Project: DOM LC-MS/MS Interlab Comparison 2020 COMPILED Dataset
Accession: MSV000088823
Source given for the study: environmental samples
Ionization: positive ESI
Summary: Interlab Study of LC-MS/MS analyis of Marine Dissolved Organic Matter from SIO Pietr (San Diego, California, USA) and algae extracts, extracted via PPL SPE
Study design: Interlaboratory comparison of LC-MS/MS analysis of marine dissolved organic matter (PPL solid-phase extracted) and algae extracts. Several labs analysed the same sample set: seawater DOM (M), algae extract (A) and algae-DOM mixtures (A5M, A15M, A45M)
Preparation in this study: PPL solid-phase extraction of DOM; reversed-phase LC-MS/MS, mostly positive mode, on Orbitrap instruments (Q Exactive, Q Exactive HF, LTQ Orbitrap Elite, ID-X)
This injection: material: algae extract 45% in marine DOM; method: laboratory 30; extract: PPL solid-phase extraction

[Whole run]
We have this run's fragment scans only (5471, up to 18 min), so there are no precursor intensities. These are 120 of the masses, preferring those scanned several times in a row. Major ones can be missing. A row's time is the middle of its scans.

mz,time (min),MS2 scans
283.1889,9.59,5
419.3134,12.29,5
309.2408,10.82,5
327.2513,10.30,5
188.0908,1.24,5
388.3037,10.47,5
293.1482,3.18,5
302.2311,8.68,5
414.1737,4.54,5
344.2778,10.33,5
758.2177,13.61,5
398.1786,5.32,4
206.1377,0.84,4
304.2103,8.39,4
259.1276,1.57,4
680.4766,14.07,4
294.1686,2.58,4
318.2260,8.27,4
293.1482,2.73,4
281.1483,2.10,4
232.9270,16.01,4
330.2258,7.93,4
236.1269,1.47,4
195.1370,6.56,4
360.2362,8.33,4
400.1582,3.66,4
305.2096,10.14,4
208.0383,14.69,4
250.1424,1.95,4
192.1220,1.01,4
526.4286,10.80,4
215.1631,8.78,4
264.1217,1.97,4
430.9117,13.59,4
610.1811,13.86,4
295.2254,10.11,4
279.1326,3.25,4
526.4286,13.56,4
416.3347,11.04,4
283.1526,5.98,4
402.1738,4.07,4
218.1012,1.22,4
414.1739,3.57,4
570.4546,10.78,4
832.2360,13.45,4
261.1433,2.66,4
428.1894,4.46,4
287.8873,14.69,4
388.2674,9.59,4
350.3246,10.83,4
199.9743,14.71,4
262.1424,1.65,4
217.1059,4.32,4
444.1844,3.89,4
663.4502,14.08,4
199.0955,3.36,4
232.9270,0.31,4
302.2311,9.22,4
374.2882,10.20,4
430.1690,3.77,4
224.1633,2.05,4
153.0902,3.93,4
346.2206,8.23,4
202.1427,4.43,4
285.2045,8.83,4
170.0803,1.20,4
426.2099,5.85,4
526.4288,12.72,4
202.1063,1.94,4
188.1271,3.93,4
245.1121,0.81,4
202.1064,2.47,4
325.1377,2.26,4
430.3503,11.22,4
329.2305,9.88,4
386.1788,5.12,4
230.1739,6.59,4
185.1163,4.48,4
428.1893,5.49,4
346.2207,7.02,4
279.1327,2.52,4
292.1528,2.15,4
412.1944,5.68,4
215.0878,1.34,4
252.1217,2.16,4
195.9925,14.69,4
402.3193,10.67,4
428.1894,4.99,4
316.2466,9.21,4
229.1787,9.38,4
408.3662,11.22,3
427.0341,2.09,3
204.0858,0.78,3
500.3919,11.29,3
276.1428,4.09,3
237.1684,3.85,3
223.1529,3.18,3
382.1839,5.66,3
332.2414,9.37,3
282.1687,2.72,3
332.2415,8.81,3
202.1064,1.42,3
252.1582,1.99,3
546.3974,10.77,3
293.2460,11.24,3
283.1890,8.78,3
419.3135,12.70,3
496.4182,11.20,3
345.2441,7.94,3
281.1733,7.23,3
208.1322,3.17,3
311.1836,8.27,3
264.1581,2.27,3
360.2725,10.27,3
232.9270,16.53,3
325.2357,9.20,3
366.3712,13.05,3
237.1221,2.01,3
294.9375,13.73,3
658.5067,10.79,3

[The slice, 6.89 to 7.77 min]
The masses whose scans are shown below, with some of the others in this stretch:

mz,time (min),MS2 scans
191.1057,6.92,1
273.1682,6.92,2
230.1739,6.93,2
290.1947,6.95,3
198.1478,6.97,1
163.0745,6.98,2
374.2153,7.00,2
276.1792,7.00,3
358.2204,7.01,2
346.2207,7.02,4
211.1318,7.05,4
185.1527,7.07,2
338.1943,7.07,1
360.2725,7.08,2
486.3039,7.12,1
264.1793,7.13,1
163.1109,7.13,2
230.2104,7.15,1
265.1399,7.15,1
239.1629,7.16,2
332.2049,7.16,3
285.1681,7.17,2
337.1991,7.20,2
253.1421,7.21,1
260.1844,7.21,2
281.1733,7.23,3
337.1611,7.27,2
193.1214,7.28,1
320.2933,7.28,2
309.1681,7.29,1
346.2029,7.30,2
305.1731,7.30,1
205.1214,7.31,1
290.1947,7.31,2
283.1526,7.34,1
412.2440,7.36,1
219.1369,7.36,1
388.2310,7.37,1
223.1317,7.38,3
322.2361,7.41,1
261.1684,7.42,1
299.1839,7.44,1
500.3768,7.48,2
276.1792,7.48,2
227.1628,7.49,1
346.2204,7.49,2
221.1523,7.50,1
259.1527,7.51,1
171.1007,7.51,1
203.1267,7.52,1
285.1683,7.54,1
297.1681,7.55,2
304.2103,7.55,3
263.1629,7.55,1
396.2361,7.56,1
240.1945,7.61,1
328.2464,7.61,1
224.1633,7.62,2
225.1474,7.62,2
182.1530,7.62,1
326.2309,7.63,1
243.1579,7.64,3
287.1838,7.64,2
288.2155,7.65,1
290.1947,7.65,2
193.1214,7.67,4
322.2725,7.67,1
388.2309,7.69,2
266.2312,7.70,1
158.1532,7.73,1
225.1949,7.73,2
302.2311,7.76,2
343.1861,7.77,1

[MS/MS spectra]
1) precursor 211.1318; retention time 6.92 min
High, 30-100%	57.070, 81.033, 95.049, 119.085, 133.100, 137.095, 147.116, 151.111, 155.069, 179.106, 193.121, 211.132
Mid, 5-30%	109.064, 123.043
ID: Ion formula C12H19O3+; adduct and structure open. (p = 1.00).
Peaks: 211.132: C12H19O3+ (precursor); 193.121: C12H17O2+ (loss of H2O); 179.106: C11H15O2+ (loss of CH4O); 155.069: C8H11O3+ (loss of C4H8); 151.111: C10H15O+ (loss of C2H4O2); 147.116: C11H15+ (loss of CH2O2 + H2O); 137.095: C9H13O+ (loss of C3H6O2); 133.100: C10H13+ (loss of C2H6O3); 123.043: C7H7O2+ (loss of C5H12O); 119.085: C9H11+ (loss of C3H8O3); 109.064: C7H9O+; 95.049: C6H7O+; 81.033: C5H5O+; 57.070: C4H9+

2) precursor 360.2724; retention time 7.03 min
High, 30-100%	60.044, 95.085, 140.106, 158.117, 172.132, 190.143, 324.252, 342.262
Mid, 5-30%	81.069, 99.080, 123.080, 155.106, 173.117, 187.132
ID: C19H38NO5+; most likely C19H37NO5 as [M+H]+. No structure assigned. (p = 0.96).
Peaks: 342.262: C19H36NO4+ (loss of H2O); 324.252: C19H34NO3+ (loss of 2 H2O); 190.143: C9H20NO3+; 187.132: C10H19O3+; 173.117: C9H17O3+; 172.132: C9H18NO2+; 158.117: C8H16NO2+; 155.106: C9H15O2+; 140.106: C8H14NO+; 123.080: C8H11O+; 99.080: C6H11O+; 95.085: C7H11+; 81.069: C6H9+; 60.044: C2H6NO+

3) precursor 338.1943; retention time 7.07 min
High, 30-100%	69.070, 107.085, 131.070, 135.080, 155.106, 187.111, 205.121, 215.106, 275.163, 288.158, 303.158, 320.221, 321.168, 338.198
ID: Mass differences fit NH3 to 321.168, H2O + NH3 to 303.158. Fragments with one fitting formula: 155.106 C9H15O2+, 135.080 C9H11O+, 131.070 C6H11O3+, 107.085 C8H11+, 69.070 C5H9+.

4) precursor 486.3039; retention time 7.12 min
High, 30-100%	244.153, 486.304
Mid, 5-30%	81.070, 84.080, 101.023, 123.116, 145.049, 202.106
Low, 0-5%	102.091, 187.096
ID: Ion formula probably C25H44NO8+. (p = 0.73).
Peaks: 486.304: C25H44NO8+ (precursor); 244.153: C12H22NO4+; 202.106: C9H16NO4+; 187.096: C9H15O4+; 145.049: C6H9O4+; 123.116: C9H15+; 102.091: C5H12NO+; 101.023: C4H5O3+; 84.080: C5H10N+; 81.070: C6H9+

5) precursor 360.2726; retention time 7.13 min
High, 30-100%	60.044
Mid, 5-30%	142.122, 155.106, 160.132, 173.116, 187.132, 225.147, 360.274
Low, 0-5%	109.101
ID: C19H38NO5+; most likely C19H37NO5 as [M+H]+. No structure assigned. (p = 0.85).
Peaks: 360.274: C19H38NO5+ (precursor); 187.132: C10H19O3+; 173.116: C9H17O3+; 160.132: C8H18NO2+; 155.106: C9H15O2+; 142.122: C8H16NO+; 109.101: C8H13+; 60.044: C2H6NO+

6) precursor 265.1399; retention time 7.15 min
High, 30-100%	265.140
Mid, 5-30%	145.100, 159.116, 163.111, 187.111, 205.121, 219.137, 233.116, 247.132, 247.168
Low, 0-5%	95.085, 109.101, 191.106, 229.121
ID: C13H22NaO4+; most likely C13H22O4 as [M+Na]+. No structure assigned. Another ion of the same compound would help confirm this. (p = 0.86).
Peaks: 265.140: C13H22NaO4+ (precursor); 205.121: C13H17O2+; 191.106: C12H15O2+; 187.111: C13H15O+; 163.111: C11H15O+; 159.116: C12H15+; 145.100: C11H13+; 109.101: C8H13+; 95.085: C7H11+

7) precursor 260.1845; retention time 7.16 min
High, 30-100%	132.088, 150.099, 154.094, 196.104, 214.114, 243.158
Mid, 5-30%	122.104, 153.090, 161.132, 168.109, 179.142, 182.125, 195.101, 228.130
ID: C13H26NO4+; most likely C13H22O4 as [M+NH4]+. No structure assigned. Much of the strong signal is not assigned to this ion.

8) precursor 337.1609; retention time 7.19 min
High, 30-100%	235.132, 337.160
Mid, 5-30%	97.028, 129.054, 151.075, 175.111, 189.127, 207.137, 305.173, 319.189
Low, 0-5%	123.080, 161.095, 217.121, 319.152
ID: Ion formula probably C16H26NaO6+. Another ion of the same compound would help confirm this. (p = 0.73).
Peaks: 337.160: C16H26NaO6+ (precursor); 235.132: C14H19O3+; 217.121: C14H17O2+; 207.137: C13H19O2+; 189.127: C13H17O+; 175.111: C12H15O+; 161.095: C11H13O+; 151.075: C9H11O2+; 129.054: C6H9O3+; 123.080: C8H11O+; 97.028: C5H5O2+

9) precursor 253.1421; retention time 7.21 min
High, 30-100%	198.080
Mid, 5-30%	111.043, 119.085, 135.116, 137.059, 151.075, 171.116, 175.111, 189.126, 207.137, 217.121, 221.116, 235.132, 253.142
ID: C14H21O4+; most likely C14H20O4 as [M+H]+. No structure assigned. (p = 0.70).
Peaks: 253.142: C14H21O4+ (precursor); 235.132: C14H19O3+ (loss of H2O); 221.116: C13H17O3+ (loss of CH4O); 217.121: C14H17O2+ (loss of 2 H2O); 207.137: C13H19O2+ (loss of CH2O2); 189.126: C13H17O+ (loss of CH2O2 + H2O); 175.111: C12H15O+ (loss of C2H6O3); 171.116: C13H15+; 151.075: C9H11O2+; 137.059: C8H9O2+; 135.116: C10H15+; 119.085: C9H11+; 111.043: C6H7O2+

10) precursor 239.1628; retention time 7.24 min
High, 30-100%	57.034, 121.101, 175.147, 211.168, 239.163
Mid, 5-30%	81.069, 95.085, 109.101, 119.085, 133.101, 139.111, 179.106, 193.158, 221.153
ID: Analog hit: 5-hydroxyculmorin | CC1(C)C(O)CCC2(C)C3C(O)CC2(C)C(O)C31 | [M+H-H2O]+ | delta +1.9793 | +O -CH2. Ion formula C14H23O3+. The scaffold is a hypothesis.
Peaks: 239.163: C14H23O3+ (precursor); 221.153: C14H21O2+ (loss of H2O); 193.158: C13H21O+ (loss of CH2O2); 179.106: C11H15O2+ (loss of C3H8O); 175.147: C13H19+ (loss of CH2O2 + H2O); 139.111: C9H15O+; 133.101: C10H13+; 121.101: C9H13+; 119.085: C9H11+; 109.101: C8H13+; 95.085: C7H11+; 81.069: C6H9+

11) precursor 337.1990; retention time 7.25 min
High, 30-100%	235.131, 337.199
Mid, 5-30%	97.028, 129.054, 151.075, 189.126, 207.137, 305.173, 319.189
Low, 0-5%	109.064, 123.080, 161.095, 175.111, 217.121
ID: Ion formula C19H29O5+; adduct and structure open. (p = 0.99).
Peaks: 337.199: C19H29O5+ (precursor); 319.189: C19H27O4+ (loss of H2O); 305.173: C18H25O4+ (loss of CH4O); 235.131: C14H19O3+; 217.121: C14H17O2+; 207.137: C13H19O2+; 189.126: C13H17O+; 175.111: C12H15O+; 161.095: C11H13O+; 151.075: C9H11O2+; 129.054: C6H9O3+; 123.080: C8H11O+; 109.064: C7H9O+; 97.028: C5H5O2+

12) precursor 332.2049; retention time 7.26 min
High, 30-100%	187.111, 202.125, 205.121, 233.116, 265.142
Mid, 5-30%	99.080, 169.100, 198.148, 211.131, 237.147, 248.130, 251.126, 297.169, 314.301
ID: Ion formula probably C16H30NO6+. (p = 0.56).
Peaks: 265.142: C15H21O4+; 251.126: C14H19O4+; 237.147: C14H21O3+; 233.116: C14H17O3+; 211.131: C12H19O3+; 205.121: C13H17O2+; 198.148: C11H20NO2+; 187.111: C13H15O+; 169.100: C13H13+; 99.080: C6H11O+

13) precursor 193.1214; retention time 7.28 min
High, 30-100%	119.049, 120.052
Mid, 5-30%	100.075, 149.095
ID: Ion formula C12H17O2+; adduct and structure open. May be an in-source fragment.

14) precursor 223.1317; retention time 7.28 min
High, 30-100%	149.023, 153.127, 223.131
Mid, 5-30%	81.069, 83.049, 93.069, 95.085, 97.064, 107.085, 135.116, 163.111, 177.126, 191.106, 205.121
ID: Ion formula C13H19O3+; adduct and structure open. (p = 1.00).
Peaks: 223.131: C13H19O3+ (precursor); 205.121: C13H17O2+ (loss of H2O); 191.106: C12H15O2+ (loss of CH4O); 177.126: C12H17O+ (loss of CH2O2); 163.111: C11H15O+ (loss of C2H4O2); 153.127: C10H17O+ (loss of C3H2O2); 135.116: C10H15+ (loss of C3H4O3); 107.085: C8H11+; 97.064: C6H9O+; 95.085: C7H11+; 93.069: C7H9+; 83.049: C5H7O+; 81.069: C6H9+

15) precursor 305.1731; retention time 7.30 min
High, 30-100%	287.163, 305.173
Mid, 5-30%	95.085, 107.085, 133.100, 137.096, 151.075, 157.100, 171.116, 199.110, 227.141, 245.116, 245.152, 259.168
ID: Ion formula C18H25O4+; adduct and structure open. (p = 1.00).
Peaks: 305.173: C18H25O4+ (precursor); 287.163: C18H23O3+ (loss of H2O); 259.168: C17H23O2+ (loss of CH2O2); 245.152: C16H21O2+ (loss of C2H4O2); 245.116: C15H17O3+ (loss of C3H8O); 227.141: C16H19O+ (loss of C2H6O3); 199.110: C14H15O+; 171.116: C13H15+; 157.100: C12H13+; 151.075: C9H11O2+; 137.096: C9H13O+; 133.100: C10H13+; 107.085: C8H11+; 95.085: C7H11+

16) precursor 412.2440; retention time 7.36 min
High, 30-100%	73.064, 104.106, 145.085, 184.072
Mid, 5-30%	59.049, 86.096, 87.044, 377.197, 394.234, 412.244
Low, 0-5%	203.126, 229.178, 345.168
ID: Level 3: LPC 10:0 | C18H38NO7P | [M+H]+.
Peaks: 412.244: C18H39NO7P+ (precursor); 394.234: C18H37NO6P+ (loss of H2O); 229.178: C13H25O3+; 203.126: C10H19O4+; 184.072: C5H15NO4P+; 145.085: C7H13O3+; 104.106: C5H14NO+; 87.044: C4H7O2+; 86.096: C5H12N+; 73.064: C4H9O+; 59.049: C3H7O+

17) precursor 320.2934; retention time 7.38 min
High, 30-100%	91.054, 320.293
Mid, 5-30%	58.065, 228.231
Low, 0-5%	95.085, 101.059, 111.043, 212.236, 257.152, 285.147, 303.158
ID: C21H38NO+; most likely C21H38NO as [M]+. No structure assigned. (p = 0.92).
Candidates for C21H38NO [M]+, with the chance of each: 0.27 benzyl-(12-hydroxydodecyl)-dimethylazanium, C[N+](C)(CCCCCCCCCCCCO)Cc1ccccc1; 0.04 benzyl-(2-hydroxydodecyl)-dimethylazanium, CCCCCCCCCCC(O)C[N+](C)(C)Cc1ccccc1; 0.69 none of these
Peaks: 320.293: C21H38NO+ (precursor); 228.231: C14H30NO+ (loss of C7H8); 212.236: C14H30N+; 95.085: C7H11+; 91.054: C7H7+; 58.065: C3H8N+

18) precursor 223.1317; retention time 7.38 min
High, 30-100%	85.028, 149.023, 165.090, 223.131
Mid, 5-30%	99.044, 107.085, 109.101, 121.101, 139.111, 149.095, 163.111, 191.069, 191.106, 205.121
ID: C13H19O3+; most likely C13H18O3 as [M+H]+. No structure assigned. (p = 0.84).
Peaks: 223.131: C13H19O3+ (precursor); 205.121: C13H17O2+ (loss of H2O); 191.106: C12H15O2+ (loss of CH4O); 165.090: C10H13O2+ (loss of C3H6O); 163.111: C11H15O+ (loss of C2H4O2); 149.095: C10H13O+ (loss of C3H6O2); 139.111: C9H15O+ (loss of C4H4O2); 121.101: C9H13+; 109.101: C8H13+; 107.085: C8H11+; 99.044: C5H7O2+; 85.028: C4H5O2+

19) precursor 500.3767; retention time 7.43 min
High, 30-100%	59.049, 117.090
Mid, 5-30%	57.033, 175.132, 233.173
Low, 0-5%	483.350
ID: Likely PPG (8), CC(O)COC(C)COC(C)COC(C)COC(C)COC(C)COC(C)COC(C)CO (C24H50O9, [M+NH4]+). (p = 0.72).
Candidates for C24H50O9 [M+NH4]+, with the chance of each: 0.72 PPG (8), CC(O)COC(C)COC(C)COC(C)COC(C)COC(C)COC(C)COC(C)CO; 0.06 CC(O)COC(C)COC(C)COC(C)COCC(C)OCC(C)OCC(C)OCC(C)O; 0.22 none of these
Peaks: 483.350: C24H51O9+ (loss of NH3); 233.173: C12H25O4+; 175.132: C9H19O3+; 117.090: C6H13O2+; 59.049: C3H7O+; 57.033: C3H5O+

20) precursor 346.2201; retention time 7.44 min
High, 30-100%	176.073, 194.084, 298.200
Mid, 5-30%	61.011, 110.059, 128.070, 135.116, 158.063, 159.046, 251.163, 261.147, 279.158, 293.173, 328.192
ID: Ion formula probably C17H32NO6+. This scan alone may not settle the call. Much of the strong signal is not assigned to this ion.

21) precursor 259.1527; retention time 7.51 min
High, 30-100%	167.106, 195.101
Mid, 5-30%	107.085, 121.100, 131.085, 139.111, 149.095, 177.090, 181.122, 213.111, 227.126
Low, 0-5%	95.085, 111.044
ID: Tentatively dimethyl 4-oxoundecanedioate, COC(=O)CCCCCCC(=O)CCC(=O)OC or a related isomer (C13H22O5, [M+H]+). (p = 0.51).
Peaks: 227.126: C12H19O4+ (loss of CH4O); 213.111: C11H17O4+ (loss of C2H6O); 195.101: C11H15O3+; 181.122: C11H17O2+ (loss of C2H6O3); 177.090: C11H13O2+; 167.106: C10H15O2+ (loss of C3H8O3); 149.095: C10H13O+; 139.111: C9H15O+; 131.085: C10H11+; 121.100: C9H13+; 111.044: C6H7O2+; 107.085: C8H11+; 95.085: C7H11+

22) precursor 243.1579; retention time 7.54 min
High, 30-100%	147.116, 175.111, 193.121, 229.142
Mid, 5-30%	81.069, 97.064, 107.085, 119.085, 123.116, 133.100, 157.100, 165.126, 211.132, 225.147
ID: Tentatively the lipid FA 12:2;O2 methyl ester (C13H22O4, [M+H]+). (p = 0.53).
Peaks: 229.142: C12H21O4+ (loss of CH2); 225.147: C13H21O3+ (loss of H2O); 211.132: C12H19O3+ (loss of CH4O); 193.121: C12H17O2+; 175.111: C12H15O+; 165.126: C11H17O+ (loss of C2H6O3); 157.100: C12H13+; 147.116: C11H15+; 133.100: C10H13+; 123.116: C9H15+; 119.085: C9H11+; 107.085: C8H11+; 97.064: C6H9O+; 81.069: C6H9+

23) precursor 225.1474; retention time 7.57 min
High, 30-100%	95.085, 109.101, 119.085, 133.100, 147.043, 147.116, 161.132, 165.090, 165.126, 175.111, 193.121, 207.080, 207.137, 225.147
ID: C13H21O3+; most likely C13H20O3 as [M+H]+. No structure assigned. (p = 0.77).
Peaks: 225.147: C13H21O3+ (precursor); 207.137: C13H19O2+ (loss of H2O); 193.121: C12H17O2+ (loss of CH4O); 175.111: C12H15O+; 165.126: C11H17O+ (loss of C2H4O2); 165.090: C10H13O2+ (loss of C3H8O); 161.132: C12H17+ (loss of CH2O2 + H2O); 147.116: C11H15+ (loss of C2H6O3); 133.100: C10H13+ (loss of C3H8O3); 119.085: C9H11+; 109.101: C8H13+; 95.085: C7H11+

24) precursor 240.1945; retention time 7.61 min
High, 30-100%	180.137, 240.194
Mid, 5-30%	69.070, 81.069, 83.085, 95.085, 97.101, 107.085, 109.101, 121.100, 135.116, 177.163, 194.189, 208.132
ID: Ion formula C14H26NO2+; adduct and structure open. (p = 0.95).
Peaks: 240.194: C14H26NO2+ (precursor); 194.189: C13H24N+ (loss of CH2O2); 180.137: C11H18NO+ (loss of C3H8O); 177.163: C13H21+ (loss of CH5NO2); 135.116: C10H15+; 121.100: C9H13+; 109.101: C8H13+; 107.085: C8H11+; 97.101: C7H13+; 95.085: C7H11+; 83.085: C6H11+; 81.069: C6H9+; 69.070: C5H9+

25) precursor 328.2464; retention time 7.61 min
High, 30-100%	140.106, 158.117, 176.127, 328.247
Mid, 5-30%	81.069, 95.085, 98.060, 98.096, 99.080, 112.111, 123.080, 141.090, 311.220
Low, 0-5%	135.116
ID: Level 3: C18H33NO4 | [M+H]+ | C(C(C)C)C1NC(=O)CCCCCCCC(C)OC(=O)CC1O or isomer.
Peaks: 328.247: C18H34NO4+ (precursor); 176.127: C8H18NO3+; 158.117: C8H16NO2+; 140.106: C8H14NO+; 135.116: C10H15+; 123.080: C8H11O+; 112.111: C7H14N+

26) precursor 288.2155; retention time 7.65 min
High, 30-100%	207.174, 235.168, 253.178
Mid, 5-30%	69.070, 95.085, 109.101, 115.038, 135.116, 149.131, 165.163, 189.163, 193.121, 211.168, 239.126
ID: Ion formula C15H30NO4+; adduct and structure open. (p = 1.00).
Peaks: 253.178: C15H25O3+ (loss of H2O + NH3); 235.168: C15H23O2+ (loss of 2 H2O + NH3); 211.168: C13H23O2+ (loss of C2H7NO2); 207.174: C14H23O+; 193.121: C12H17O2+; 189.163: C14H21+; 165.163: C12H21+; 149.131: C11H17+; 135.116: C10H15+; 115.038: C5H7O3+; 109.101: C8H13+; 95.085: C7H11+; 69.070: C5H9+

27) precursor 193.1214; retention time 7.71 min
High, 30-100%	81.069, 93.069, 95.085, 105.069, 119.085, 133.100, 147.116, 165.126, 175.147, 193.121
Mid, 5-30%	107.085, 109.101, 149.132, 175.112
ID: Ion formula C12H17O2+; adduct and structure open. (p = 1.00).
Peaks: 193.121: C12H17O2+ (precursor); 175.112: C12H15O+ (loss of H2O); 165.126: C11H17O+ (loss of CO); 149.132: C11H17+ (loss of CO2); 147.116: C11H15+ (loss of CH2O2); 133.100: C10H13+ (loss of C2H4O2); 119.085: C9H11+ (loss of C3H6O2); 109.101: C8H13+ (loss of C4H4O2); 107.085: C8H11+ (loss of C4H6O2); 105.069: C8H9+ (loss of C4H8O2); 95.085: C7H11+ (loss of C5H6O2); 93.069: C7H9+; 81.069: C6H9+

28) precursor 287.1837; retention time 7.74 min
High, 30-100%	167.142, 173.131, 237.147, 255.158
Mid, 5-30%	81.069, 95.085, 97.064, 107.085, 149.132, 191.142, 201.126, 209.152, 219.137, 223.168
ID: C15H27O5+; most likely C15H26O5 as [M+H]+. No structure assigned. (p = 0.99).
Peaks: 255.158: C14H23O4+ (loss of CH4O); 237.147: C14H21O3+; 223.168: C14H23O2+ (loss of CH2O2 + H2O); 219.137: C14H19O2+; 209.152: C13H21O2+ (loss of C2H6O3); 201.126: C14H17O+; 191.142: C13H19O+; 173.131: C13H17+; 167.142: C11H19O+; 149.132: C11H17+; 107.085: C8H11+; 97.064: C6H9O+; 95.085: C7H11+; 81.069: C6H9+

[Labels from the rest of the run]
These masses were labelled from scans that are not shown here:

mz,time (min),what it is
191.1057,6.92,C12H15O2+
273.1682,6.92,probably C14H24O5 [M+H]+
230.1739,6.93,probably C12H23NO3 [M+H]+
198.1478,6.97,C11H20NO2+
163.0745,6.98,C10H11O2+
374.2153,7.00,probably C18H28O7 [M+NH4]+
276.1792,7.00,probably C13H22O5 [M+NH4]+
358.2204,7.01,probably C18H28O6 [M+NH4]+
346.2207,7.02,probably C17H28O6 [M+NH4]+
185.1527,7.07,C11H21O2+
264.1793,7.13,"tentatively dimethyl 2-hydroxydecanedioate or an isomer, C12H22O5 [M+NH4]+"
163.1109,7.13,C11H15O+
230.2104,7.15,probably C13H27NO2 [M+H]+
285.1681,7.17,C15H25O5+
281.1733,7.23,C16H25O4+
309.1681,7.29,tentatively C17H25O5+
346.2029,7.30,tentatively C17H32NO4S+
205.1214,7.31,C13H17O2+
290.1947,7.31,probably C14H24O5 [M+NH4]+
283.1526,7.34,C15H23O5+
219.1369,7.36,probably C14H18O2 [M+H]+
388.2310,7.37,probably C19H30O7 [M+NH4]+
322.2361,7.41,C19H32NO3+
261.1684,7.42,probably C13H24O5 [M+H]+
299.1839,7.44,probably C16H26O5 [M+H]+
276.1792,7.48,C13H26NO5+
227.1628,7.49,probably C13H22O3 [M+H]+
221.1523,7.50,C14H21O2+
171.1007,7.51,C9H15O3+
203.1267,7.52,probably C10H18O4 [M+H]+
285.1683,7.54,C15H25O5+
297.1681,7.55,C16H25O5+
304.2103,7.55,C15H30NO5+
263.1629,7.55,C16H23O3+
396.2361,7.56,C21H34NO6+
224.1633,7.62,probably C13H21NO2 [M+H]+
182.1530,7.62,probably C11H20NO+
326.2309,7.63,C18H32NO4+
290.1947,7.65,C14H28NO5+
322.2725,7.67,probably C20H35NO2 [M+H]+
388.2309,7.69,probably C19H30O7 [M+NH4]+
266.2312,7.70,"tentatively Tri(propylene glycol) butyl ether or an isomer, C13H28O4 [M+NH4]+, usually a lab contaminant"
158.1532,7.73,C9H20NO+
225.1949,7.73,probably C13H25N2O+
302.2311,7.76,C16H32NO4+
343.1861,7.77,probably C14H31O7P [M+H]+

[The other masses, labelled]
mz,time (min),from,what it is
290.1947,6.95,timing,probably [M+NH4]+ of the molecule that gives 273.1682 (C14H24O5)
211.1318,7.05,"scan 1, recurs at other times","C12H19O3+ (perhaps background, or a peak's tail)"
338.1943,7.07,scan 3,unknown
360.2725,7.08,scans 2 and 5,probably C19H37NO5 [M+H]+
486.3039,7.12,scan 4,tentatively C25H44NO8+
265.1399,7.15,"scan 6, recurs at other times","probably C13H22O4 [M+Na]+ (perhaps background, or a peak's tail)"
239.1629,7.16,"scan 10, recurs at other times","C14H23O3+ (perhaps background, or a peak's tail)"
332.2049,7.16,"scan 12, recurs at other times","tentatively C16H30NO6+ (perhaps background, or a peak's tail)"
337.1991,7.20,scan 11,C19H29O5+
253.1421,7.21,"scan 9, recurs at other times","probably C14H20O4 [M+H]+ (perhaps background, or a peak's tail)"
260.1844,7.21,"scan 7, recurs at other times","probably C13H22O4 [M+NH4]+ (the spectrum may be mixed) (perhaps background, or a peak's tail)"
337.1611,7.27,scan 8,tentatively C16H26NaO6+
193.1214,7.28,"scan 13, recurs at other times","probably C12H17O2+ (perhaps background, or a peak's tail)"
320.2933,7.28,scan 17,probably C21H38NO [M]+
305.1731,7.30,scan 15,C18H25O4+
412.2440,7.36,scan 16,"LPC 10:0, C18H38NO7P [M+H]+"
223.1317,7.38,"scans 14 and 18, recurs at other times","probably C13H18O3 [M+H]+ (perhaps background, or a peak's tail)"
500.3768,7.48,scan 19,"likely PPG (8), C24H50O9 [M+NH4]+, usually a lab contaminant"
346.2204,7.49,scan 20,tentatively C17H32NO6+ (the spectrum may be mixed)
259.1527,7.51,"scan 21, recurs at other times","tentatively dimethyl 4-oxoundecanedioate or an isomer, C13H22O5 [M+H]+ (perhaps background, or a peak's tail)"
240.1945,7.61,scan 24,C14H26NO2+
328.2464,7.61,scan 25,"tentatively CC(C)CC1NC(=O)CCCCCCCC(C)OC(=O)CC1O or an isomer, C18H33NO4 [M+H]+"
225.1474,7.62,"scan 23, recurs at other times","probably C13H20O3 [M+H]+ (perhaps background, or a peak's tail)"
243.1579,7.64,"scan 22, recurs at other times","tentatively FA 12:2;O2 methyl ester, C13H22O4 [M+H]+ (perhaps background, or a peak's tail)"
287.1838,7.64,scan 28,probably C15H26O5 [M+H]+
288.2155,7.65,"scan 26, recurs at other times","C15H30NO4+ (perhaps background, or a peak's tail)"
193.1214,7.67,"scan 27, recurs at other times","C12H17O2+ (perhaps background, or a peak's tail)"

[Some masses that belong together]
- At 6.92 min, 2 masses probably come from one molecule, C14H24O5: 273.1682 [M+H]+ and 290.1947 [M+NH4]+.